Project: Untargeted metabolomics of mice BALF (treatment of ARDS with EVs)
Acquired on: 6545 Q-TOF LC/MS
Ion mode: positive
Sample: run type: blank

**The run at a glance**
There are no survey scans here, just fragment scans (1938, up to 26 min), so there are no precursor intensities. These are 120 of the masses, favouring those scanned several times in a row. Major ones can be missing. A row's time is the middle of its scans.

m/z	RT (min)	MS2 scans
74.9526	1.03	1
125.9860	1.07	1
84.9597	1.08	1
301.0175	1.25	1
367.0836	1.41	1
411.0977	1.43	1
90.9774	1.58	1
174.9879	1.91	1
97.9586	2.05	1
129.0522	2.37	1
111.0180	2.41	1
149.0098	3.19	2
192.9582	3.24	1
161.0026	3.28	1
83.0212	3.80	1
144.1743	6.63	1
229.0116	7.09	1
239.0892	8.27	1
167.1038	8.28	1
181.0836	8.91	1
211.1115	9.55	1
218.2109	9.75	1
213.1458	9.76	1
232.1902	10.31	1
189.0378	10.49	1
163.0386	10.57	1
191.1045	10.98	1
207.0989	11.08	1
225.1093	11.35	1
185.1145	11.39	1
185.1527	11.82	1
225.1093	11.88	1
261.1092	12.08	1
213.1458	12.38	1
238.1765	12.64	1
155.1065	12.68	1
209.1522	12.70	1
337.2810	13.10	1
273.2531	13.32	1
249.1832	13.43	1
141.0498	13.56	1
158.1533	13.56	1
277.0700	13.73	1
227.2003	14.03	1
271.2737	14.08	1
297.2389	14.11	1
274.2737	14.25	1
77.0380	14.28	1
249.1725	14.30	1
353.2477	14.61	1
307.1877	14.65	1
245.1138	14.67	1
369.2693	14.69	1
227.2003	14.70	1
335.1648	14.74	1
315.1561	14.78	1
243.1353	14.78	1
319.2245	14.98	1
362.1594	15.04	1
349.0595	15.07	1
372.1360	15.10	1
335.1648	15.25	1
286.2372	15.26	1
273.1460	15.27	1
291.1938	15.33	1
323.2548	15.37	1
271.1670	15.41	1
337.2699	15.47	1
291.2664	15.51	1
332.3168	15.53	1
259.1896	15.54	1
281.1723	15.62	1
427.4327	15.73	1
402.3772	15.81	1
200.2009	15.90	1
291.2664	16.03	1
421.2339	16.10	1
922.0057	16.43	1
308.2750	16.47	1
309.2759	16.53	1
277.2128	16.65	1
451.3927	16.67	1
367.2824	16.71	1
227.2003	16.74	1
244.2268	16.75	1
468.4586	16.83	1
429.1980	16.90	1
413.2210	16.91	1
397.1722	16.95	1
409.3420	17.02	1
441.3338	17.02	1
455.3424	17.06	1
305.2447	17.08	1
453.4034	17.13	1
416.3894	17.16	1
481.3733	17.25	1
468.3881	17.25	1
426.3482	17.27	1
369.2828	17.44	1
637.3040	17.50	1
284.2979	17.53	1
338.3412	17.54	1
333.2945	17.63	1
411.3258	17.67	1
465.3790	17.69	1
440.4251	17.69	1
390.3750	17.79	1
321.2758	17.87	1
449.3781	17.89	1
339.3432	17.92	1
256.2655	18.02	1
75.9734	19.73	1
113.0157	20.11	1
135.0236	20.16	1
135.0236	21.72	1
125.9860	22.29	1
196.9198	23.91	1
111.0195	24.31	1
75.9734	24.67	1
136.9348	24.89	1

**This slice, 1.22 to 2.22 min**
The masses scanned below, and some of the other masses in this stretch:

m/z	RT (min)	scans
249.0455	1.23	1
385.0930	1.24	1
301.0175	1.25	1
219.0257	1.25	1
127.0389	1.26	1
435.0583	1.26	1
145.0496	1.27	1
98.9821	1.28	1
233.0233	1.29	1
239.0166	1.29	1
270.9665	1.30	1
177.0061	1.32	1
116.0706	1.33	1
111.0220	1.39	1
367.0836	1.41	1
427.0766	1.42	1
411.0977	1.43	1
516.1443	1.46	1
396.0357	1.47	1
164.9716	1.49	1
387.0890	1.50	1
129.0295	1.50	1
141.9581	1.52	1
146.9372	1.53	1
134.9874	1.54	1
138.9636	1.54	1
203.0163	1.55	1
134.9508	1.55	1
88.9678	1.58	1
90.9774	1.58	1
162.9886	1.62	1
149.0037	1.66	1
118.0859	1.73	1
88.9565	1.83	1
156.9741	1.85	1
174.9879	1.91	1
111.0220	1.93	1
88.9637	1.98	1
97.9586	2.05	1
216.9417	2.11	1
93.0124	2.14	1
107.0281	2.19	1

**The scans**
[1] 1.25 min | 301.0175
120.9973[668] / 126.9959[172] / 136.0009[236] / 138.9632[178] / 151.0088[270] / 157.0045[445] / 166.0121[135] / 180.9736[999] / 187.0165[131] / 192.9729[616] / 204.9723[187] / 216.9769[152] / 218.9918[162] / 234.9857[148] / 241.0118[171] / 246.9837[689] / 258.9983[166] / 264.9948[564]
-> Neutral losses: 2 H2O to 264.9948, 3 H2O to 246.9837, C6H10O5 to 138.9632.

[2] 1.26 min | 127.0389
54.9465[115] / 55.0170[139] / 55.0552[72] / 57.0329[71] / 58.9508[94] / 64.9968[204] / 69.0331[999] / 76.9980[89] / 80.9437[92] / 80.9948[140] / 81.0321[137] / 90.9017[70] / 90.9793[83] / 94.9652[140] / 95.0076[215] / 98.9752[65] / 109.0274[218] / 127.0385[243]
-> Neutral losses: H2O to 109.0274, CH2O2 to 81.0321. Tentative composition C6H7O3+. Confidence 0.86.

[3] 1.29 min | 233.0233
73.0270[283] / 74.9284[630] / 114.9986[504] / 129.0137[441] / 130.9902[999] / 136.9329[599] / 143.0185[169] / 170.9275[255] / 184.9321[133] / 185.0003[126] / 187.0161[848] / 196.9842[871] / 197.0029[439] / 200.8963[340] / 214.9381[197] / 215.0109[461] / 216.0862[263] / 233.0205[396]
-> Neutral losses: 2 H2O to 197.0029, CH2O2 to 187.0161.

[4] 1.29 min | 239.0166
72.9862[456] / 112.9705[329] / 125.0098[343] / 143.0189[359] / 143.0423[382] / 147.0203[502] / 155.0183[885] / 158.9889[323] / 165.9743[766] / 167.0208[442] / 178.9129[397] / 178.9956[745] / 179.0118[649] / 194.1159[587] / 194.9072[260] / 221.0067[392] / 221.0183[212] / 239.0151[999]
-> Neutral losses: H2O to 221.0067, C2H4O2 to 178.9956.

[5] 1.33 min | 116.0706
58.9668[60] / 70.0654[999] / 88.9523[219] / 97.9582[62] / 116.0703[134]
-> Neutral losses: CH2O2 to 70.0654. Tentative composition C5H10NO2+. This ion alone may not settle the call. Confidence 0.70.

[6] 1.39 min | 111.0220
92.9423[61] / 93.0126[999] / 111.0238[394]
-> CH7N2O2S+; most likely CH6N2O2S as [M+H]+. No structure assigned. Confidence 0.82.

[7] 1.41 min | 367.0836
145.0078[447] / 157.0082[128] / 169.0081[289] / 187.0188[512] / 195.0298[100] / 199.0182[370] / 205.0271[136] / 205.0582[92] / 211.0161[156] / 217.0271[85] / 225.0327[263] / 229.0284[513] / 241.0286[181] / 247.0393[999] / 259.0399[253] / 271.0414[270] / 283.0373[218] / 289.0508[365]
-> Neutral losses: C6H12O6 to 187.0188.

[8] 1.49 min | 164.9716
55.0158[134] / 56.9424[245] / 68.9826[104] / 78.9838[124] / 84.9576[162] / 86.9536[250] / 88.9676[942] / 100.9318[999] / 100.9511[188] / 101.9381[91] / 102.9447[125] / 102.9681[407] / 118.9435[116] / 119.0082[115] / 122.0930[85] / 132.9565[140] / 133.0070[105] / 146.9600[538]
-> Likely inorganic or metal-containing ion. Confidence 0.80.

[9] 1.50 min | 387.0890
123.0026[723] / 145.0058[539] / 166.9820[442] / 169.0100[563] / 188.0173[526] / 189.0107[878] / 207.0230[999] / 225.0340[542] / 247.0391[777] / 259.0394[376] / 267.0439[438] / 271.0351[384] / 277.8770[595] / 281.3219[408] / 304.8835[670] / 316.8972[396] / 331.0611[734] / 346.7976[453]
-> Neutral losses: C6H10O5 to 225.0340, C6H12O6 to 207.0230.

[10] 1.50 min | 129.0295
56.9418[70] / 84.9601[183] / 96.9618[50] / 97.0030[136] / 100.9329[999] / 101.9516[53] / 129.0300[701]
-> Likely inorganic or metal-containing ion. Confidence 0.80.

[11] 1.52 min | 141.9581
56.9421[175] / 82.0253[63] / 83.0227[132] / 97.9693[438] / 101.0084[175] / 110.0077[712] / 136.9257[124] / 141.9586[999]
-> Likely inorganic or metal-containing ion. Confidence 0.80.

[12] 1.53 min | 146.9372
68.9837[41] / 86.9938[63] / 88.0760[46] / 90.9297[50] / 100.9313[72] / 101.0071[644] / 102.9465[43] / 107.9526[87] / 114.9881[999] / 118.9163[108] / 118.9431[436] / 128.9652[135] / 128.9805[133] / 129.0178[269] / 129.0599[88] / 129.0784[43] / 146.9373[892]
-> Likely inorganic or metal-containing ion. Confidence 0.80.

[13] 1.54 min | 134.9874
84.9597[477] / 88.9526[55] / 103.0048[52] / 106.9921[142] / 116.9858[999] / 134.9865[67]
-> Likely inorganic or metal-containing ion. Confidence 0.80.

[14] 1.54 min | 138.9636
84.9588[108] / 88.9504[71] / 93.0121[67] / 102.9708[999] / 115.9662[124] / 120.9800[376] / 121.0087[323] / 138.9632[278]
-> Likely inorganic or metal-containing ion. Confidence 0.80.

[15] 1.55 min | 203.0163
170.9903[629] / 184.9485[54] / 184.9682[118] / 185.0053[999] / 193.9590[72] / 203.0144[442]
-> Neutral losses: H2O to 185.0053, CH4O to 170.9903. Tentative composition C5H8NaO7+. The call may need more than this one scan. Confidence 0.65.
Possible structures for C5H8O7 [M+Na]+ (probability): COC(O)(C(=O)O)C(O)C(=O)O (in silico): 8%; COC(=O)C(O)C(O)(O)C(=O)O (in silico): 4%; something else: 88%

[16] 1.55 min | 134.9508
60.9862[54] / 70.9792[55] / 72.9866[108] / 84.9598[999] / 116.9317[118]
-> Likely inorganic or metal-containing ion. Confidence 0.80.

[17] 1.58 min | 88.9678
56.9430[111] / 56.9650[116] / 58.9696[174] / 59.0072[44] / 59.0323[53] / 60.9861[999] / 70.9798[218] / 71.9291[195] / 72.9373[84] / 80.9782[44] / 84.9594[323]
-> Likely inorganic or metal-containing ion. Confidence 0.80.

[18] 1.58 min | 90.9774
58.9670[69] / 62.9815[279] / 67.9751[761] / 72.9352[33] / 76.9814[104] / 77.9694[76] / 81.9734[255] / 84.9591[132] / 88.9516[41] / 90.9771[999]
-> Likely salt cluster ion. Confidence 0.80.

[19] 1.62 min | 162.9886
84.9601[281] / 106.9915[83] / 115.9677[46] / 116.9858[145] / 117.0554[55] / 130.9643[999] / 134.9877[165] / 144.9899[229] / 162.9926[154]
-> Likely inorganic or metal-containing ion. Confidence 0.80.

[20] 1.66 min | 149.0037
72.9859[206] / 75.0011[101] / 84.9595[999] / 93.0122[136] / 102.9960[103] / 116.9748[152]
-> Likely inorganic or metal-containing ion. Confidence 0.80.

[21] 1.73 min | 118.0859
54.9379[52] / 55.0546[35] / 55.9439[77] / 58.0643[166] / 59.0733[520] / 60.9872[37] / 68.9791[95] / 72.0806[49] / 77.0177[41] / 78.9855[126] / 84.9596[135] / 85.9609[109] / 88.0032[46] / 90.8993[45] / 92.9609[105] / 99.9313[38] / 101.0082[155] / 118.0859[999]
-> Neutral losses: C2H4O2 to 58.0643. Fragments: 72.0806 C4H10N+, 58.0643 C3H8N+, 55.0546 C4H7+. Tentative composition C5H12NO2+.

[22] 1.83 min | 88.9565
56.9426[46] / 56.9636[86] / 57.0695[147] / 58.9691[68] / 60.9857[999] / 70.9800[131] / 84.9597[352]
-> Likely inorganic or metal-containing ion. Confidence 0.80.

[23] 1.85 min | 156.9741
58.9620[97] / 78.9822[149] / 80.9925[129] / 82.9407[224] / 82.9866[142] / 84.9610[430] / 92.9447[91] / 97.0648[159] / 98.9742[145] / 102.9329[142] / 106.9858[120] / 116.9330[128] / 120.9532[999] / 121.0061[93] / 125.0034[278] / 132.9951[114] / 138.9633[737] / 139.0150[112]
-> Neutral losses: H2O to 138.9633, 2 H2O to 120.9532.

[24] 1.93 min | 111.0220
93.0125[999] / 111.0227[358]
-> CH7N2O2S+; most likely CH6N2O2S as [M+H]+. No structure assigned. Confidence 0.80.

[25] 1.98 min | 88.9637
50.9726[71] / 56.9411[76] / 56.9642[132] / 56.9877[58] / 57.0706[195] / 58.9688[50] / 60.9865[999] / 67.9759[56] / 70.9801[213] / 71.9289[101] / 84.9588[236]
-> Likely inorganic or metal-containing ion. Confidence 0.80.

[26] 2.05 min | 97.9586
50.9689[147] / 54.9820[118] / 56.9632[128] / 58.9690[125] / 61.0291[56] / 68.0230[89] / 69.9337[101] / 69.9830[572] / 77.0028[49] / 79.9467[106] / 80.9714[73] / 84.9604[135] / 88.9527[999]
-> Likely inorganic or metal-containing ion. Confidence 0.80.

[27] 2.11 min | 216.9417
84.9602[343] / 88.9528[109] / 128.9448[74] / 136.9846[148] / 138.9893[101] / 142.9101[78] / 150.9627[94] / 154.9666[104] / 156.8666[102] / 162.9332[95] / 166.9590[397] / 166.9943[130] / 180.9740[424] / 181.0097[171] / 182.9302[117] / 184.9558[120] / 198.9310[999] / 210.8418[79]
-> Likely inorganic or metal-containing ion. Confidence 0.80.

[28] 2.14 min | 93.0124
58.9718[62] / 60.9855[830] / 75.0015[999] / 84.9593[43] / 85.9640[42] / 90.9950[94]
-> Neutral losses: H2O to 75.0015, CH4O to 60.9855. CH5N2OS+; most likely CH4N2OS as [M+H]+. No structure assigned. Confidence 0.83.
Possible structures for CH4N2OS [M+H]+ (probability): hydroxythiourea, NC(=S)NO: 11%; diazenyl-methyl-oxidosulfanium, C[S+]([O-])N=N: 7%; hydroxy (1E)-N-aminomethanimidothioate, NN=CSO: 4%; hydroxy carbamimidothioate, N=C(N)SO: 3%; methoxysulfanyldiazene, COSN=N: 3%; something else: 72%

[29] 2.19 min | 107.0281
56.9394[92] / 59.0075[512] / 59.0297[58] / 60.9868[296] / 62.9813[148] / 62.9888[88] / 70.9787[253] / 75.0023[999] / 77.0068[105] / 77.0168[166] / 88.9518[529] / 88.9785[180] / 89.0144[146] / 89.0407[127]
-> Neutral losses: CH2O to 77.0168, CH4O to 75.0023, C2H6O to 60.9868.

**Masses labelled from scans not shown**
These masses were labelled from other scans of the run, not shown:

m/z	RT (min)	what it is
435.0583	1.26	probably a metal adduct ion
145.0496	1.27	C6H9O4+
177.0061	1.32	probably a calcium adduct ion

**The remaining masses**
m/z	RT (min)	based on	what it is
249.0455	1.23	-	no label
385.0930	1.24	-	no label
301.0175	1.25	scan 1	no label
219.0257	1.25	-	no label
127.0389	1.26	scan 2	tentatively C6H7O3+
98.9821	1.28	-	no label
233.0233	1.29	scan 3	no label
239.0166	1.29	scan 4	no label
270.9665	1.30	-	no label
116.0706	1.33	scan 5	tentatively C5H10NO2+
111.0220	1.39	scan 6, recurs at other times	probably CH6N2O2S [M+H]+ (perhaps background, or a peak's tail)
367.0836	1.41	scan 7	no label
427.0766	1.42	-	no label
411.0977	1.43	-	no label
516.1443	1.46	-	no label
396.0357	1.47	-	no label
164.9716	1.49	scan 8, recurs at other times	probably an inorganic or metal-containing ion (perhaps background, or a peak's tail)
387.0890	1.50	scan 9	no label
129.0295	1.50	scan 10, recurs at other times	probably an inorganic or metal-containing ion (perhaps background, or a peak's tail)
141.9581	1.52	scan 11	probably an inorganic or metal-containing ion
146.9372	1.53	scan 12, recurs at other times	probably an inorganic or metal-containing ion (perhaps background, or a peak's tail)
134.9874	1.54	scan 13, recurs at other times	probably an inorganic or metal-containing ion (perhaps background, or a peak's tail)
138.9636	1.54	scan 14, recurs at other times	probably an inorganic or metal-containing ion (perhaps background, or a peak's tail)
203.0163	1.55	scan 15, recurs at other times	tentatively C5H8NaO7+ (perhaps background, or a peak's tail)
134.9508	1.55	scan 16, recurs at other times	probably an inorganic or metal-containing ion (perhaps background, or a peak's tail)
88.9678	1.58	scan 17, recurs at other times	probably an inorganic or metal-containing ion (perhaps background, or a peak's tail)
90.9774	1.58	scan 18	probably a salt cluster ion
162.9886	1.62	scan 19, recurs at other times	probably an inorganic or metal-containing ion (perhaps background, or a peak's tail)
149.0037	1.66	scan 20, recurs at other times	probably an inorganic or metal-containing ion (perhaps background, or a peak's tail)
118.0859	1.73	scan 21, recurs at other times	tentatively C5H12NO2+ (perhaps background, or a peak's tail)
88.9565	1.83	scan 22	probably an inorganic or metal-containing ion
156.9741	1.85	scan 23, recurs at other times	no label (perhaps background, or a peak's tail)
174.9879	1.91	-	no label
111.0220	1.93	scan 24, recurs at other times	probably CH6N2O2S [M+H]+ (perhaps background, or a peak's tail)
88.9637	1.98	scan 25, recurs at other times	probably an inorganic or metal-containing ion (perhaps background, or a peak's tail)
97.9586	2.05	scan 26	probably an inorganic or metal-containing ion
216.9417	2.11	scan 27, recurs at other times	probably an inorganic or metal-containing ion (perhaps background, or a peak's tail)
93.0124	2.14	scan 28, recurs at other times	probably CH4N2OS [M+H]+ (perhaps background, or a peak's tail)
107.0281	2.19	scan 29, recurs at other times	no label (perhaps background, or a peak's tail)